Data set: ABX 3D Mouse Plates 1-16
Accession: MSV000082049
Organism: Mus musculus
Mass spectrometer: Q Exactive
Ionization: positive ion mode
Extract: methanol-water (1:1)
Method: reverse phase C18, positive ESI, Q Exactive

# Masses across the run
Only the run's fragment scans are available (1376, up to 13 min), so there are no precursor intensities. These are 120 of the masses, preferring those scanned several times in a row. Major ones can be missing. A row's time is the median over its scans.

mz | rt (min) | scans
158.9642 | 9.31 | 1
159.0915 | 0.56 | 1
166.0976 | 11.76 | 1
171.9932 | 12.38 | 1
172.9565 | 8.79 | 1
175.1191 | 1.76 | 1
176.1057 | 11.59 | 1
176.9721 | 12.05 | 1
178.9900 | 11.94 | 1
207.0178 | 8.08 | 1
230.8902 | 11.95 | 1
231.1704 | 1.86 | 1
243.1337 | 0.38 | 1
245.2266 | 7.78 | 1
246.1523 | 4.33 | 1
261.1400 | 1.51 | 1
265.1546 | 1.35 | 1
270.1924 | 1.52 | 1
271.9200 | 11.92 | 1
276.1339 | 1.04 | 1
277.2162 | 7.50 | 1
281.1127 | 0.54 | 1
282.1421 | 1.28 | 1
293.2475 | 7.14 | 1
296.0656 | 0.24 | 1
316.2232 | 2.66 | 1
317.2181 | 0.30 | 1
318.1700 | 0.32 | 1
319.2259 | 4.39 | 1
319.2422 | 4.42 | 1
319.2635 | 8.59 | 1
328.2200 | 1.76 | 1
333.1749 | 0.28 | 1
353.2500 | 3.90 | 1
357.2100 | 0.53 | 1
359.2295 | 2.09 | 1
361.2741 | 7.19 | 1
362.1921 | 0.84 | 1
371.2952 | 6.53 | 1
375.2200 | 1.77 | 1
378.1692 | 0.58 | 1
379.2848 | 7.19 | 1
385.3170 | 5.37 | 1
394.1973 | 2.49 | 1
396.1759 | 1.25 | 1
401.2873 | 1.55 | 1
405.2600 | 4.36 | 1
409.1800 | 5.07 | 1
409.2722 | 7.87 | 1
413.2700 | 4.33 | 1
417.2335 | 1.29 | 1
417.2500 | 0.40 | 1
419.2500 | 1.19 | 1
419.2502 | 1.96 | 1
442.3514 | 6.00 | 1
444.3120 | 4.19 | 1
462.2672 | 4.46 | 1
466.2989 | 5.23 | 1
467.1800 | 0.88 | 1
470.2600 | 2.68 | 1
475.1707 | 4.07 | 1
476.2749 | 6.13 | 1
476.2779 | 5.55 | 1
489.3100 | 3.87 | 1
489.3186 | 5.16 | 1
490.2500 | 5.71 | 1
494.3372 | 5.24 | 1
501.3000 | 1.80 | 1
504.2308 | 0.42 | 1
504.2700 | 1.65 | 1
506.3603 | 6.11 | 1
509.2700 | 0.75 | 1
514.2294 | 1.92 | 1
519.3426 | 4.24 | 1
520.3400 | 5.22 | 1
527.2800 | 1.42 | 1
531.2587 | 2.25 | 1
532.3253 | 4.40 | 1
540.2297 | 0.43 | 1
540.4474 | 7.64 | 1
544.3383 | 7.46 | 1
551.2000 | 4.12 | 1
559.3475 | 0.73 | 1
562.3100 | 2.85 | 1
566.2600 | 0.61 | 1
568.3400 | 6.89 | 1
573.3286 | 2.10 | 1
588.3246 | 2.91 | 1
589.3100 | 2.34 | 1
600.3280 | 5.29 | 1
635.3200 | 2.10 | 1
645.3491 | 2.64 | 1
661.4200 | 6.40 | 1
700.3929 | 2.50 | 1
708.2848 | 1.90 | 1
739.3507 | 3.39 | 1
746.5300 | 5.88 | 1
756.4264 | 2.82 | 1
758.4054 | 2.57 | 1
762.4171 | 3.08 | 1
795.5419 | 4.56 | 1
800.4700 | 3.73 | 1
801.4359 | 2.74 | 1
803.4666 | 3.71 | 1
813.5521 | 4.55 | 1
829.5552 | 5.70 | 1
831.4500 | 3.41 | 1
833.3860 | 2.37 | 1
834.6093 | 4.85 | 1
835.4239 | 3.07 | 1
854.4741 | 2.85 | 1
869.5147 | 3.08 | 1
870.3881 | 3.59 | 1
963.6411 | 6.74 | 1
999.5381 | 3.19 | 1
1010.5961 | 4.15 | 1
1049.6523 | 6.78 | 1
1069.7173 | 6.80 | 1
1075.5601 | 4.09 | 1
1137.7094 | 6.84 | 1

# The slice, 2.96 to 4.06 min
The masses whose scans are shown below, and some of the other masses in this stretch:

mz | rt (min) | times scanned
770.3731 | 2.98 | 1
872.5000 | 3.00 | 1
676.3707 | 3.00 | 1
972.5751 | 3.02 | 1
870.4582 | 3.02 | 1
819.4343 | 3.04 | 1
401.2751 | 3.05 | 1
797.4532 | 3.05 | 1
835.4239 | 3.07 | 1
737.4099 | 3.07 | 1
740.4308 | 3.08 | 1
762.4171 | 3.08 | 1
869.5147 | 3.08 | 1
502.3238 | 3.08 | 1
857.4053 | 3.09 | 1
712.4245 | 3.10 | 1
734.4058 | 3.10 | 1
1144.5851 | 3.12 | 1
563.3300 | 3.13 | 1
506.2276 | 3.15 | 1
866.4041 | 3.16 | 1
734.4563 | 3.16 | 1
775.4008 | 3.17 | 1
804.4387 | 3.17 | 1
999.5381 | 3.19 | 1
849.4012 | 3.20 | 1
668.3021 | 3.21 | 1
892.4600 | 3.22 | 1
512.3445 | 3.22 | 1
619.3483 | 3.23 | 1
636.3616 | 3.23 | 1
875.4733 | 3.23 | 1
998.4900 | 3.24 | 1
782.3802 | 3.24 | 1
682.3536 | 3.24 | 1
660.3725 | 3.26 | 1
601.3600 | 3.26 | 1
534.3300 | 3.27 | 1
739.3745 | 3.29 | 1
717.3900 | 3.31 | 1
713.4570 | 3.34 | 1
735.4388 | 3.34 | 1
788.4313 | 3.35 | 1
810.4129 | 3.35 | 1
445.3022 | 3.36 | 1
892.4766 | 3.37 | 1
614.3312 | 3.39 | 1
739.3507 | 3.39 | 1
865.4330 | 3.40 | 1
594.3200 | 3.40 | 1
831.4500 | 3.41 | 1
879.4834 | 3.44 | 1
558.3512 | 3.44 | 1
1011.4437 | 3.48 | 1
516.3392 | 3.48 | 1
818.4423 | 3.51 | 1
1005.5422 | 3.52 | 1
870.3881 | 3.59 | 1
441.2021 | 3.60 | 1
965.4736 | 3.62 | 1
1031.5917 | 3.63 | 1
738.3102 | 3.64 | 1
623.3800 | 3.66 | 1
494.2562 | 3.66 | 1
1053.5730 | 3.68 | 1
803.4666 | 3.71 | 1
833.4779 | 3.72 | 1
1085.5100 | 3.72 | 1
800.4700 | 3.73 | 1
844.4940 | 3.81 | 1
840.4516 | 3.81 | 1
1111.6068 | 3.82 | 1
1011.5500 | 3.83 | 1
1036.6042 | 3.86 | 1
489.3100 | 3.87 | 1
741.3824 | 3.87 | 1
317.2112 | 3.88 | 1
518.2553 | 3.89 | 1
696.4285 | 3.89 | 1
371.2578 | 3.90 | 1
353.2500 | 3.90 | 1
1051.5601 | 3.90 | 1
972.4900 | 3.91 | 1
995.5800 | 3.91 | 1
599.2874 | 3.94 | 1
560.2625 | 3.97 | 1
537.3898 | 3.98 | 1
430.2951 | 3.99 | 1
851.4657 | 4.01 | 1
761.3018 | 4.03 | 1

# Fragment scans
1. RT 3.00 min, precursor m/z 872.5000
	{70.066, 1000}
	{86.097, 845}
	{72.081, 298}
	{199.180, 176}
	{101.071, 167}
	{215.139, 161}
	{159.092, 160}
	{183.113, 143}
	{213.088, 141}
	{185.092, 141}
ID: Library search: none. Formula: undetermined. Small ions: 159.092 C10H11N2+, 101.071 C4H9N2O+, 86.097 C5H12N+, 72.081 C4H10N+, 70.066 C4H8N+. Commonly read as 159.092 (tryptophan immonium), 86.097 (leucine or isoleucine immonium), 70.066 (proline immonium), though other structures fit.

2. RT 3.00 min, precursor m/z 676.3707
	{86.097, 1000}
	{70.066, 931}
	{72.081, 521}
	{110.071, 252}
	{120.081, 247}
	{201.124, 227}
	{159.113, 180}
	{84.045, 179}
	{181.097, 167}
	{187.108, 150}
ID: Likely formula C32H49N7O9 ([M+H]+, ion C32H50N7O9+).
Peak assignments: 70.066 = C4H8N+; 72.081 = C4H10N+; 84.045 = C4H6NO+; 86.097 = C5H12N+; 110.071 = C5H8N3+; 120.081 = C8H10N+; 159.113 = C7H15N2O2+; 181.097 = C9H13N2O2+; 187.108 = C8H15N2O3+; 201.124 = C9H17N2O3+

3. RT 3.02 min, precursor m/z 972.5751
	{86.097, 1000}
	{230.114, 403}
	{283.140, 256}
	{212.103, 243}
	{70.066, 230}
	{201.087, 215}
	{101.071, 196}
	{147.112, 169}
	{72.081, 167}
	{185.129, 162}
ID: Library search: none. Formula: undetermined. Small ions: 147.112 C6H15N2O2+, 101.071 C4H9N2O+, 86.097 C5H12N+, 72.081 C4H10N+, 70.066 C4H8N+. Commonly read as 86.097 (leucine or isoleucine immonium), 70.066 (proline immonium), though other structures fit.

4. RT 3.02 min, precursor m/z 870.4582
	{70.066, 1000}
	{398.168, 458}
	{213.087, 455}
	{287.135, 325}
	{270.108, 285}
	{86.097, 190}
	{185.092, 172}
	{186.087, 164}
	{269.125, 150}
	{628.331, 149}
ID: Likely formula C38H63N9O14 ([M+H]+, ion C38H64N9O14+). Class: Polypeptides.
Peak assignments: 70.066 = C4H8N+; 86.097 = C5H12N+; 185.092 = C8H13N2O3+; 186.087 = C7H12N3O3+; 213.087 = C9H13N2O4+; 269.125 = C11H17N4O4+; 270.108 = C11H16N3O5+

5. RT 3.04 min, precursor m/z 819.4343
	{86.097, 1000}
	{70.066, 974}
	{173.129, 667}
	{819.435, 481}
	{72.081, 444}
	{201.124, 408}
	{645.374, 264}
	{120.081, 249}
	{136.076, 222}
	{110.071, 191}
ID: Likely formula C35H60N10O11 ([M+Na]+, ion C35H60N10NaO11+). Another ion of the same compound would help confirm this.
Peak assignments: 70.066 = C4H8N+; 72.081 = C4H10N+; 86.097 = C5H12N+; 110.071 = C5H8N3+; 120.081 = C8H10N+; 136.076 = C8H10NO+; 173.129 = C8H17N2O2+; 201.124 = C9H17N2O3+; 819.435 = C35H60N10NaO11+ (precursor)

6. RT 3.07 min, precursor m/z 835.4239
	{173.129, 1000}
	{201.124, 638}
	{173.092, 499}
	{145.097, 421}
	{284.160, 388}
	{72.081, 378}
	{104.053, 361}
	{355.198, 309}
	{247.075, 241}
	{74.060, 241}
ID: Tentative composition C35H63N8O13S+.
Peak assignments: 72.081 = C4H10N+; 74.060 = C3H8NO+; 104.053 = C4H10NS+; 145.097 = C6H13N2O2+; 173.092 = C7H13N2O3+; 173.129 = C8H17N2O2+; 201.124 = C9H17N2O3+; 284.160 = C13H22N3O4+
Possible structures for C35H62N8O13S [M+H]+ (probability): 13% CSCCC(NC(=O)C(C)NC(=O)C(NC(=O)C(NC(=O)C(N)C(C)O)C(C)C)C(C)O)C(=O)NC(CC(=O)O)C(=O)NC(C(=O)NC(C(=O)O)C(C)C)C(C)C (in silico); 87% not listed

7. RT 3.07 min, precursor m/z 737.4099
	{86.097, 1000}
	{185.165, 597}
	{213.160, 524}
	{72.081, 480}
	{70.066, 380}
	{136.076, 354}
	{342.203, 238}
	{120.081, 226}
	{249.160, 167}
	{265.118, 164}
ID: Likely formula C35H56N6O11 ([M+H]+, ion C35H57N6O11+).
Peak assignments: 70.066 = C4H8N+; 72.081 = C4H10N+; 86.097 = C5H12N+; 120.081 = C8H10N+; 136.076 = C8H10NO+; 185.165 = C10H21N2O+; 213.160 = C11H21N2O2+; 249.160 = C14H21N2O2+; 265.118 = C13H17N2O4+; 342.203 = C16H28N3O5+

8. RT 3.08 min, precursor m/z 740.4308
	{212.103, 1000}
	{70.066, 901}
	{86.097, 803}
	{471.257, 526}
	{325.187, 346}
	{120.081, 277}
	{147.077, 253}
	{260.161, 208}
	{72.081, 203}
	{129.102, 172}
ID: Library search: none. Formula: undetermined. Small ions: 147.077 C5H11N2O3+, 120.081 C8H10N+, 86.097 C5H12N+, 72.081 C4H10N+, 70.066 C4H8N+. Commonly read as 120.081 (phenylalanine immonium), 86.097 (leucine or isoleucine immonium), 70.066 (proline immonium), though other structures fit.

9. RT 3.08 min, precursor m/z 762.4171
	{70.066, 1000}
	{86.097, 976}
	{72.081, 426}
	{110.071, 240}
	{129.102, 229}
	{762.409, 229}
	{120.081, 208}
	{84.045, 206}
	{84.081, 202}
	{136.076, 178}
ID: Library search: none. Formula: undetermined. Small ions: 120.081 C8H10N+, 110.071 C5H8N3+, 86.097 C5H12N+, 84.081 C5H10N+, 84.045 C4H6NO+, 72.081 C4H10N+, 70.066 C4H8N+. Commonly read as 120.081 (phenylalanine immonium), 110.071 (histidine immonium), 86.097 (leucine or isoleucine immonium), though other structures fit.

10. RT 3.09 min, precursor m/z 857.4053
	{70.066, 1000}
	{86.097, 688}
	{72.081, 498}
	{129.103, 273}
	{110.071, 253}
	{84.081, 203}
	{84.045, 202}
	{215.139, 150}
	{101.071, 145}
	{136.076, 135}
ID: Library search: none. Formula: undetermined. Small ions: 110.071 C5H8N3+, 101.071 C4H9N2O+, 86.097 C5H12N+, 84.081 C5H10N+, 84.045 C4H6NO+, 72.081 C4H10N+, 70.066 C4H8N+. Commonly read as 110.071 (histidine immonium), 86.097 (leucine or isoleucine immonium), 84.081 (lysine or pipecolate immonium), though other structures fit.

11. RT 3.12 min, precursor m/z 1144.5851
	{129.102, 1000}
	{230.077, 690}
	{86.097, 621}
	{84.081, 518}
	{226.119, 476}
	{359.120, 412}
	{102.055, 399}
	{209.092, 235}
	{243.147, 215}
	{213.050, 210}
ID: Likely formula C48H81N13O19 ([M+H]+, ion C48H82N13O19+).
Peak assignments: 84.081 = C5H10N+; 86.097 = C5H12N+; 102.055 = C4H8NO2+; 209.092 = C10H13N2O3+; 213.050 = C6H7N5O4+•; 226.119 = C10H16N3O3+; 230.077 = C8H12N3O5+

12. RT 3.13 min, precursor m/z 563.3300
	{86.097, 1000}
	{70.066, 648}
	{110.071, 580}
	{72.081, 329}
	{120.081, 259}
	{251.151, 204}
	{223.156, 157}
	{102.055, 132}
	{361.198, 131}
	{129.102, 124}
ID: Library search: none. Formula: undetermined. Small ions: 120.081 C8H10N+, 110.071 C5H8N3+, 102.055 C4H8NO2+, 86.097 C5H12N+, 72.081 C4H10N+, 70.066 C4H8N+. Commonly read as 120.081 (phenylalanine immonium), 110.071 (histidine immonium), 86.097 (leucine or isoleucine immonium), though other structures fit.

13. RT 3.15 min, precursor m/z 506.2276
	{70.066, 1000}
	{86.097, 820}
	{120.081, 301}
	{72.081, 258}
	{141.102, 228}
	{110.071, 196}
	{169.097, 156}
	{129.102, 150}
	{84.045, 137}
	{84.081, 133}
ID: Tentative composition C20H36N5O8S+.
Peak assignments: 70.066 = C4H8N+; 72.081 = C4H10N+; 84.045 = C4H6NO+; 84.081 = C5H10N+; 86.097 = C5H12N+; 110.071 = C5H8N3+; 120.081 = C8H10N+; 141.102 = C7H13N2O+; 169.097 = C8H13N2O2+
Possible structures for C20H35N5O8S [M+H]+ (probability): 10% CSCCC(NC(=O)C(NC(=O)C(CO)NC(=O)C1CCCN1C(=O)C(C)N)C(C)O)C(=O)O (in silico); 90% not listed

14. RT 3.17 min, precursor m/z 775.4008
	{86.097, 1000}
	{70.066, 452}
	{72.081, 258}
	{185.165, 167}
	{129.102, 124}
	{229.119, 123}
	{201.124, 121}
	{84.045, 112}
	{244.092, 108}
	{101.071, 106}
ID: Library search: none. Formula: undetermined. Small ions: 101.071 C4H9N2O+, 86.097 C5H12N+, 84.045 C4H6NO+, 72.081 C4H10N+, 70.066 C4H8N+. Commonly read as 86.097 (leucine or isoleucine immonium), 70.066 (proline immonium), though other structures fit.

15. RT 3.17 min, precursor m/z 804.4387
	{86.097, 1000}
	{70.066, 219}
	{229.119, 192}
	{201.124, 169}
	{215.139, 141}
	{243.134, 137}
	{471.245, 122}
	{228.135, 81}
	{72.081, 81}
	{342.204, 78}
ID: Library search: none. Formula: undetermined. Small ions: 86.097 C5H12N+, 72.081 C4H10N+, 70.066 C4H8N+. Commonly read as 86.097 (leucine or isoleucine immonium), 70.066 (proline immonium), though other structures fit.

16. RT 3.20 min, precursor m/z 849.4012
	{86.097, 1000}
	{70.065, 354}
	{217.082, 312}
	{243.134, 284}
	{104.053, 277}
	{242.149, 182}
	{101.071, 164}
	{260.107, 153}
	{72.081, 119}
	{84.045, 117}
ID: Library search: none. Formula: undetermined. Small ions: 101.071 C4H9N2O+, 86.097 C5H12N+, 84.045 C4H6NO+, 72.081 C4H10N+, 70.065 C4H8N+. Commonly read as 86.097 (leucine or isoleucine immonium), 70.065 (proline immonium), though other structures fit.

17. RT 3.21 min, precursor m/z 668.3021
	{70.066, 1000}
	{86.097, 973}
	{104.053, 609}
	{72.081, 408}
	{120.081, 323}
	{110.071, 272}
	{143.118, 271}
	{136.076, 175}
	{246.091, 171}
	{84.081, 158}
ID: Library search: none. Formula: undetermined. Small ions: 143.118 C7H15N2O+, 136.076 C8H10NO+, 120.081 C8H10N+, 110.071 C5H8N3+, 86.097 C5H12N+, 84.081 C5H10N+, 72.081 C4H10N+, 70.066 C4H8N+. Commonly read as 136.076 (tyrosine immonium), 120.081 (phenylalanine immonium), 110.071 (histidine immonium), though other structures fit.

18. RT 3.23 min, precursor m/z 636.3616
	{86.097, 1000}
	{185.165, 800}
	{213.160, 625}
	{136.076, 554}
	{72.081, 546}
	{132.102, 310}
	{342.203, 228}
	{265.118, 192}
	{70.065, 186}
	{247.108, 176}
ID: Likely formula C31H49N5O9 ([M+H]+, ion C31H50N5O9+).
Peak assignments: 70.065 = C4H8N+; 72.081 = C4H10N+; 86.097 = C5H12N+; 132.102 = C6H14NO2+; 136.076 = C8H10NO+; 185.165 = C10H21N2O+; 213.160 = C11H21N2O2+; 247.108 = C13H15N2O3+; 265.118 = C13H17N2O4+; 342.203 = C16H28N3O5+

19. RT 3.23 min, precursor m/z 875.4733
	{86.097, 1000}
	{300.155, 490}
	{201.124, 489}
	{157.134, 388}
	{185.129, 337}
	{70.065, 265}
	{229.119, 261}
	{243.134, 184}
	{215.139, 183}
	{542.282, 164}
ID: Tentative composition C50H63N6O8+. Another ion of the same compound would help confirm this.
Peak assignments: 70.065 = C4H8N+; 86.097 = C5H12N+; 157.134 = C8H17N2O+; 185.129 = C9H17N2O2+; 201.124 = C9H17N2O3+; 215.139 = C10H19N2O3+; 229.119 = C10H17N2O4+; 243.134 = C11H19N2O4+; 300.155 = C13H22N3O5+

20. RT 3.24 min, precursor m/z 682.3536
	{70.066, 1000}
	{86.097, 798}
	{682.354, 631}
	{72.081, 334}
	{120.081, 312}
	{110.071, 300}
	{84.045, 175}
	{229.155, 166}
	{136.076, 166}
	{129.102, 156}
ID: Likely formula C32H49N7O8 ([M+Na]+, ion C32H49N7NaO8+). Another ion of the same compound would help confirm this.
Peak assignments: 70.066 = C4H8N+; 72.081 = C4H10N+; 84.045 = C4H6NO+; 86.097 = C5H12N+; 110.071 = C5H8N3+; 120.081 = C8H10N+; 136.076 = C8H10NO+; 229.155 = C11H21N2O3+; 682.354 = C32H49N7NaO8+ (precursor)

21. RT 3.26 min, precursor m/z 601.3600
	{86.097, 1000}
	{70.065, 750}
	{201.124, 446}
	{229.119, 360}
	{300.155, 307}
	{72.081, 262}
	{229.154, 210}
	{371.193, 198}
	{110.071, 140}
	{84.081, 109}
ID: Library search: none. Tentative formulas, best first: C32H49N4O7+, score 0.15. Small ions: 110.071 C5H8N3+, 86.097 C5H12N+, 84.081 C5H10N+, 72.081 C4H10N+, 70.065 C4H8N+. Commonly read as 86.097 (leucine or isoleucine immonium), 70.065 (proline immonium), though other structures fit.

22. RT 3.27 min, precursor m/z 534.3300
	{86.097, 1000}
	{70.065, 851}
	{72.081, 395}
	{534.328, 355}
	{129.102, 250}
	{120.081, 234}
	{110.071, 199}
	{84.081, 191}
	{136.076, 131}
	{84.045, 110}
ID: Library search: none. Formula: undetermined. Small ions: 136.076 C8H10NO+, 120.081 C8H10N+, 110.071 C5H8N3+, 86.097 C5H12N+, 84.081 C5H10N+, 84.045 C4H6NO+, 72.081 C4H10N+, 70.065 C4H8N+. Commonly read as 120.081 (phenylalanine immonium), 110.071 (histidine immonium), 86.097 (leucine or isoleucine immonium), though other structures fit.

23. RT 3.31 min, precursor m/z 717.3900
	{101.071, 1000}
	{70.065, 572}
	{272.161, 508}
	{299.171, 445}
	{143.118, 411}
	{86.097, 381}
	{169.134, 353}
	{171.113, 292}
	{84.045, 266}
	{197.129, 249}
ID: Likely formula C34H52N8O9 ([M+H]+, ion C34H53N8O9+).
Peak assignments: 70.065 = C4H8N+; 84.045 = C4H6NO+; 86.097 = C5H12N+; 101.071 = C4H9N2O+; 143.118 = C7H15N2O+; 169.134 = C9H17N2O+; 171.113 = C8H15N2O2+; 197.129 = C10H17N2O2+; 272.161 = C12H22N3O4+

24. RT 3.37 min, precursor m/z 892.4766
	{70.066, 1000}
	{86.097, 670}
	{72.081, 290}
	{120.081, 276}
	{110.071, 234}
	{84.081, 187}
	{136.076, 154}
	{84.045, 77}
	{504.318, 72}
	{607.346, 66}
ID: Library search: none. Formula: undetermined. Small ions: 136.076 C8H10NO+, 120.081 C8H10N+, 110.071 C5H8N3+, 86.097 C5H12N+, 84.081 C5H10N+, 84.045 C4H6NO+, 72.081 C4H10N+, 70.066 C4H8N+. Commonly read as 136.076 (tyrosine immonium), 120.081 (phenylalanine immonium), 110.071 (histidine immonium), though other structures fit.

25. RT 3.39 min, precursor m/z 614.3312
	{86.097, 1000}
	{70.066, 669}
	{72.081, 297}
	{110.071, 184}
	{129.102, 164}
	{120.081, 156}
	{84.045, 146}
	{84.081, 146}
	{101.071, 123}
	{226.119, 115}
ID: Tentative composition C30H44N7O7+. Another ion of the same compound would help confirm this.
Peak assignments: 70.066 = C4H8N+; 72.081 = C4H10N+; 84.045 = C4H6NO+; 84.081 = C5H10N+; 86.097 = C5H12N+; 101.071 = C4H9N2O+; 110.071 = C5H8N3+; 120.081 = C8H10N+; 226.119 = C10H16N3O3+

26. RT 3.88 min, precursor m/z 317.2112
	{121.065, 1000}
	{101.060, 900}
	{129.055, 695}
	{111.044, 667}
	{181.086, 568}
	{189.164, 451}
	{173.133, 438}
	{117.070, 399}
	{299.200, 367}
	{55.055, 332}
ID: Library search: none. Formula: undetermined. Mass differences fit H2O to 299.200. Small ions: 173.133 C13H17+, 129.055 C6H9O3+, 121.065 C8H9O+, 117.070 C9H9+, 111.044 C6H7O2+, 101.060 C5H9O2+, 55.055 C4H7+.

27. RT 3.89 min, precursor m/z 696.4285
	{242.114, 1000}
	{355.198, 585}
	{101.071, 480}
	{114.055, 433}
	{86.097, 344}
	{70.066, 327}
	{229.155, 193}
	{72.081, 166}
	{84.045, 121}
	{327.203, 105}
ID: Tentative composition C33H58N7O9+.
Peak assignments: 70.066 = C4H8N+; 72.081 = C4H10N+; 84.045 = C4H6NO+; 86.097 = C5H12N+; 101.071 = C4H9N2O+; 114.055 = C5H8NO2+; 229.155 = C11H21N2O3+; 242.114 = C10H16N3O4+

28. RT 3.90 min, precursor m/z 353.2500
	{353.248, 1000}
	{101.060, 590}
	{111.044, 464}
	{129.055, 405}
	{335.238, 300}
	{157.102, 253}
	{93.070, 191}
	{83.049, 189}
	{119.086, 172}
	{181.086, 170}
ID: Tentative composition C24H33O2+.
Peak assignments: 83.049 = C5H7O+; 93.070 = C7H9+; 101.060 = C5H9O2+; 111.044 = C6H7O2+; 119.086 = C9H11+; 157.102 = C12H13+; 335.238 = C24H31O+ loss of H2O; 353.248 = C24H33O2+ (precursor)

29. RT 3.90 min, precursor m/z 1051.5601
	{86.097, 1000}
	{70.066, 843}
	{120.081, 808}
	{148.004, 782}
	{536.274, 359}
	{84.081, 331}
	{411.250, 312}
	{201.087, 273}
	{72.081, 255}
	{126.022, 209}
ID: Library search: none. Formula: undetermined. Small ions: 120.081 C8H10N+, 86.097 C5H12N+, 84.081 C5H10N+, 72.081 C4H10N+, 70.066 C4H8N+. Commonly read as 120.081 (phenylalanine immonium), 86.097 (leucine or isoleucine immonium), 84.081 (lysine or pipecolate immonium), though other structures fit.

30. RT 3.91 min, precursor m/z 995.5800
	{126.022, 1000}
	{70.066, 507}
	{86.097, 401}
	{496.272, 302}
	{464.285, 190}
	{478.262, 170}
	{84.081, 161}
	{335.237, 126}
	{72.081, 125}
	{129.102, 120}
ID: Tentative composition C46H79N10O14+. Another ion of the same compound would help confirm this.
Peak assignments: 70.066 = C4H8N+; 72.081 = C4H10N+; 84.081 = C5H10N+; 86.097 = C5H12N+; 335.237 = C24H31O+

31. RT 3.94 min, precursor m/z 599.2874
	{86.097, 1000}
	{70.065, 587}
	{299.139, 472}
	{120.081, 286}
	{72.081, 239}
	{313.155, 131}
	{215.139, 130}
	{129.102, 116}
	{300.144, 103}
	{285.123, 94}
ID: Likely formula C34H38N4O6 ([M+H]+, ion C34H39N4O6+). Class: Tetrapyrroles and derivatives. This scan alone may not settle the call.
Peak assignments: 70.065 = C4H8N+; 72.081 = C4H10N+; 86.097 = C5H12N+; 120.081 = C8H10N+; 215.139 = C10H19N2O3+; 285.123 = C16H17N2O3+; 299.139 = C17H19N2O3+; 313.155 = C18H21N2O3+
Possible structures for C34H38N4O6 [M+H]+ (probability): 9% C=CC1=C(C)C(=Cc2[nH]c(Cc3[nH]c(C=C4NC(=O)C(C)=C4C=C)c(C)c3CCC(=O)O)c(CCC(=O)OC)c2C)NC1=O; 4% C=CC1=C(C)C(=O)NC1=Cc1[nH]c(Cc2[nH]c(C=C3NC(=O)C(C)=C3C=C)c(C)c2CCC(=O)OC)c(CCC(=O)O)c1C; 4% C=CC1=C(C)C(=O)NC1=CC1=NC(C(C)c2[nH]c(C=C3NC(=O)C(C)=C3C=C)c(C)c2CCC(=O)O)C(CCC(=O)O)=C1C; 83% not listed

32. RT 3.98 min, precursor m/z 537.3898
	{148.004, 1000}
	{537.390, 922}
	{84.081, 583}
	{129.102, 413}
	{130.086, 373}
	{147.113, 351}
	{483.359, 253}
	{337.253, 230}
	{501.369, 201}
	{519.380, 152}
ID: [M+H]+ of C30H52N2O6; probably Lys-CA, CC(CCC(=O)NC(CCCCN)C(=O)O)C1CCC2C3C(O)CC4CC(O)CCC4(C)C3CC(O)C12C or a near isomer. Class: Steroids and steroid derivatives.
Peak assignments: 84.081 = C5H10N+; 130.086 = C6H12NO2+; 147.113 = C6H15N2O2+; 483.359 = C30H47N2O3+ loss of 3 H2O; 501.369 = C30H49N2O4+ loss of 2 H2O; 519.380 = C30H51N2O5+ loss of H2O; 537.390 = C30H53N2O6+ (precursor)
Possible structures for C30H52N2O6 [M+H]+ (probability): 31% Lys-CA, CC(CCC(=O)NC(CCCCN)C(=O)O)C1CCC2C3C(O)CC4CC(O)CCC4(C)C3CC(O)C12C; 69% not listed

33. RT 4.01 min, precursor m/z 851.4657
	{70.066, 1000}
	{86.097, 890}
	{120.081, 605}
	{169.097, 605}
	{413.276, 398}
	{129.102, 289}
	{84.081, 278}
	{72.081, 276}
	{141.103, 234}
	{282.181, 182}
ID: Likely formula C43H62N8O10 ([M+H]+, ion C43H63N8O10+).
Peak assignments: 70.066 = C4H8N+; 72.081 = C4H10N+; 84.081 = C5H10N+; 86.097 = C5H12N+; 120.081 = C8H10N+; 141.103 = C7H13N2O+; 169.097 = C8H13N2O2+; 282.181 = C14H24N3O3+
Possible structures for C43H62N8O10 [M+H]+ (probability): 10% CC(C)CC(NC(=O)C(CC(C)C)NC(=O)C(C)NC(=O)C1CCCN1C(=O)C(Cc1ccccc1)NC(=O)CNC(=O)C(CO)NC(=O)C(N)Cc1ccccc1)C(=O)O (in silico); 90% not listed

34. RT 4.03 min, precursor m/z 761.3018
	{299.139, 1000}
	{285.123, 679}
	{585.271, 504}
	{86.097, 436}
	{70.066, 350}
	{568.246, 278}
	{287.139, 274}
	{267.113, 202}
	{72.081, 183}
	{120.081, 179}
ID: [M+H]+ of C39H44N4O12; a weak lead is C=CC1=C(C)C(=CC2=NC(Cc3[nH]c(C=C4NC(=O)C(C)=C4C=C)c(C)c3CCC(=O)OC3OC(C(=O)O)C(O)C(O)C3O)C(CCC(=O)O)=C2C)NC1=O or something close to it.
Peak assignments: 70.066 = C4H8N+; 72.081 = C4H10N+; 86.097 = C5H12N+; 120.081 = C8H10N+; 267.113 = C16H15N2O2+; 285.123 = C16H17N2O3+; 287.139 = C16H19N2O3+; 299.139 = C17H19N2O3+; 568.246 = C33H34N3O6+; 585.271 = C33H37N4O6+
Possible structures for C39H44N4O12 [M+H]+ (probability): 24% C=CC1=C(C)C(=CC2=NC(Cc3[nH]c(C=C4NC(=O)C(C)=C4C=C)c(C)c3CCC(=O)OC3OC(C(=O)O)C(O)C(O)C3O)C(CCC(=O)O)=C2C)NC1=O; 21% Bilirubin glucuronide, C=CC1=C(C)C(=Cc2[nH]c(Cc3[nH]c(C=C4NC(=O)C(C)=C4C=C)c(C)c3CCC(=O)O)c(CCC(=O)OC3OC(C(=O)O)C(O)C(O)C3O)c2C)NC1=O; 4% C=CC1=C(C)C(=Cc2[nH]c(Cc3[nH]c(C=C4NC(=O)C(C)=C4C=C)c(C)c3CCC(=O)OC3C(O)C(O)OC(C(=O)O)C3O)c(CCC(=O)O)c2C)NC1=O; 4% C=CC1=C(C)C(=Cc2[nH]c(Cc3[nH]c(C=C4NC(=O)C(C)=C4C=C)c(C)c3CCC(=O)O)c(CCC(=O)OC3C(O)C(O)OC(C(=O)O)C3O)c2C)NC1=O; 47% not listed

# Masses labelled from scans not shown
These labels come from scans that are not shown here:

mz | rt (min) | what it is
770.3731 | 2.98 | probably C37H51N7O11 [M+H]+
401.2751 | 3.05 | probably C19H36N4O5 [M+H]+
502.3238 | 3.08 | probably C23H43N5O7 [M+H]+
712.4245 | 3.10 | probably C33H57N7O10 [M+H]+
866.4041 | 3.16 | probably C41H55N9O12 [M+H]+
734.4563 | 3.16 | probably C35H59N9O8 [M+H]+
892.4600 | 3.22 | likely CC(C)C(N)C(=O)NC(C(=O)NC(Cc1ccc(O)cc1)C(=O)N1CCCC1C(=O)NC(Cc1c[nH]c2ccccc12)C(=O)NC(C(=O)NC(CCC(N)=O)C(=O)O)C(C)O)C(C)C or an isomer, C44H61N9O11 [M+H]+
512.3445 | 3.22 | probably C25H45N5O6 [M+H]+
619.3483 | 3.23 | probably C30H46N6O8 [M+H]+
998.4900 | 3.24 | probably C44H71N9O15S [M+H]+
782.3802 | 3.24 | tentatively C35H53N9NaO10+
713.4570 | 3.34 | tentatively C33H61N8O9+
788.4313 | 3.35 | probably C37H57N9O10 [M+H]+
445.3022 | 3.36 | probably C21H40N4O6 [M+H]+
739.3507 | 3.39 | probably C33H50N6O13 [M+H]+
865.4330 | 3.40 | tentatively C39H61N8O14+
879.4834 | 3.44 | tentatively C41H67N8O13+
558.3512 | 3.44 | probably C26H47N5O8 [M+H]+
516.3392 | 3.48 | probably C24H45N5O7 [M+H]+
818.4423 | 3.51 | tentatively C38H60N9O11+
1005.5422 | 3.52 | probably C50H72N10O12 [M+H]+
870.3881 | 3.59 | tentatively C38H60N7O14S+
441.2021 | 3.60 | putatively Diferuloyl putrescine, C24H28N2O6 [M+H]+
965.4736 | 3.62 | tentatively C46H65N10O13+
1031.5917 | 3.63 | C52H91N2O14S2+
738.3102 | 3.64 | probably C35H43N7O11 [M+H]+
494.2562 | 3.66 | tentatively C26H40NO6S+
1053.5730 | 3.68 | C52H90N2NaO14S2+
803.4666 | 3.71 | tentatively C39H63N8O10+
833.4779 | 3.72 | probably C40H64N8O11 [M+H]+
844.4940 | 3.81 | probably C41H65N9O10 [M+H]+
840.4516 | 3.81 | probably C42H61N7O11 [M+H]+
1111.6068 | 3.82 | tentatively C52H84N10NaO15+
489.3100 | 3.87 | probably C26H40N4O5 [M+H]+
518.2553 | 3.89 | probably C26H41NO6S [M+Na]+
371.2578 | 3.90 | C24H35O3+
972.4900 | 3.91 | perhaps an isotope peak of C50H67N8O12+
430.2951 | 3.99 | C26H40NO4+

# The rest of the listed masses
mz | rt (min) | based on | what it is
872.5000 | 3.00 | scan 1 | unknown
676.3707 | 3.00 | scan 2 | probably C32H49N7O9 [M+H]+
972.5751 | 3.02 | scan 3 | unknown
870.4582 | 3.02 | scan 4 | probably C38H63N9O14 [M+H]+
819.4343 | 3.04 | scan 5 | probably C35H60N10O11 [M+Na]+
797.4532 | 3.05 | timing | probably [M+H]+ of the molecule that gives 819.4343 (C35H60N10O11)
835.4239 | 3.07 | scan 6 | tentatively C35H63N8O13S+
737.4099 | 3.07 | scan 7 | probably C35H56N6O11 [M+H]+
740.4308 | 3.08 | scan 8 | unknown
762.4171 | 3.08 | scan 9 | unknown
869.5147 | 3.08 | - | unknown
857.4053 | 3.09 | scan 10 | unknown
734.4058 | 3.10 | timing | probably [M+Na]+ of the molecule that gives 712.4245 (C33H57N7O10)
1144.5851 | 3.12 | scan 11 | probably C48H81N13O19 [M+H]+
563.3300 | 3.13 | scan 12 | unknown
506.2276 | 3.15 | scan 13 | tentatively C20H36N5O8S+
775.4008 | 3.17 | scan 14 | unknown
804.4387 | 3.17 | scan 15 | unknown
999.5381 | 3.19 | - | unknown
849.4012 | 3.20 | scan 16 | unknown
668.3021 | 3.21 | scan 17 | unknown
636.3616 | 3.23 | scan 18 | probably C31H49N5O9 [M+H]+
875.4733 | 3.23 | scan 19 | tentatively C50H63N6O8+
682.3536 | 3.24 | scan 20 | probably C32H49N7O8 [M+Na]+
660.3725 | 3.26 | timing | probably [M+H]+ of the molecule that gives 682.3536 (C32H49N7O8)
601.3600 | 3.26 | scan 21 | unknown
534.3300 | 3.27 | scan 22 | unknown
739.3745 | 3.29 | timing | probably [M+Na]+ of the molecule that gives 717.3900 (C34H52N8O9)
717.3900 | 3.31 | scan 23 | probably C34H52N8O9 [M+H]+
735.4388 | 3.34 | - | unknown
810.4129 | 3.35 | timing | probably [M+Na]+ of the molecule that gives 788.4313 (C37H57N9O10)
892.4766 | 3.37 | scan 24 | unknown
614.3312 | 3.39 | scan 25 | tentatively C30H44N7O7+
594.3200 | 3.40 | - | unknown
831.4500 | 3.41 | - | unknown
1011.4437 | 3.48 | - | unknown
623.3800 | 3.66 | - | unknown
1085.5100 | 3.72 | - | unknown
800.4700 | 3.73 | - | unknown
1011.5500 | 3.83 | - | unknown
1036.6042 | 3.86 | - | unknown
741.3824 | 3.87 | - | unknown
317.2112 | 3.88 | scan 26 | unknown
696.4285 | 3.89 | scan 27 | tentatively C33H58N7O9+
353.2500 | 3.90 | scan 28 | tentatively C24H33O2+
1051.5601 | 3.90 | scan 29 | unknown
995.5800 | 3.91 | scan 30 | tentatively C46H79N10O14+
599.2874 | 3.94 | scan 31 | probably C34H38N4O6 [M+H]+
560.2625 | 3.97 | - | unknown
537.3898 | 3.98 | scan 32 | likely Lys-CA or an isomer, C30H52N2O6 [M+H]+
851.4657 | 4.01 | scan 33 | probably C43H62N8O10 [M+H]+
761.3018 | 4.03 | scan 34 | tentatively C=CC1=C(C)C(=CC2=NC(Cc3[nH]c(C=C4NC(=O)C(C)=C4C=C)c(C)c3CCC(=O)OC3OC(C(=O)O)C(O)C(O)C3O)C(CCC(=O)O)=C2C)NC1=O or an isomer, C39H44N4O12 [M+H]+

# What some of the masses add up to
- At 3.04 min, 2 masses probably come from one molecule, C35H60N10O11: 819.4343 [M+Na]+ and 797.4532 [M+H]+.
- At 3.10 min, 2 masses probably come from one molecule, C33H57N7O10: 712.4245 [M+H]+ and 734.4058 [M+Na]+.
- At 3.24 min, 2 masses probably come from one molecule, C32H49N7O8: 682.3536 [M+Na]+ and 660.3725 [M+H]+.
- At 3.31 min, 2 masses probably come from one molecule, C34H52N8O9: 717.3900 [M+H]+ and 739.3745 [M+Na]+.
- At 3.35 min, 2 masses probably come from one molecule, C37H57N9O10: 788.4313 [M+H]+ and 810.4129 [M+Na]+.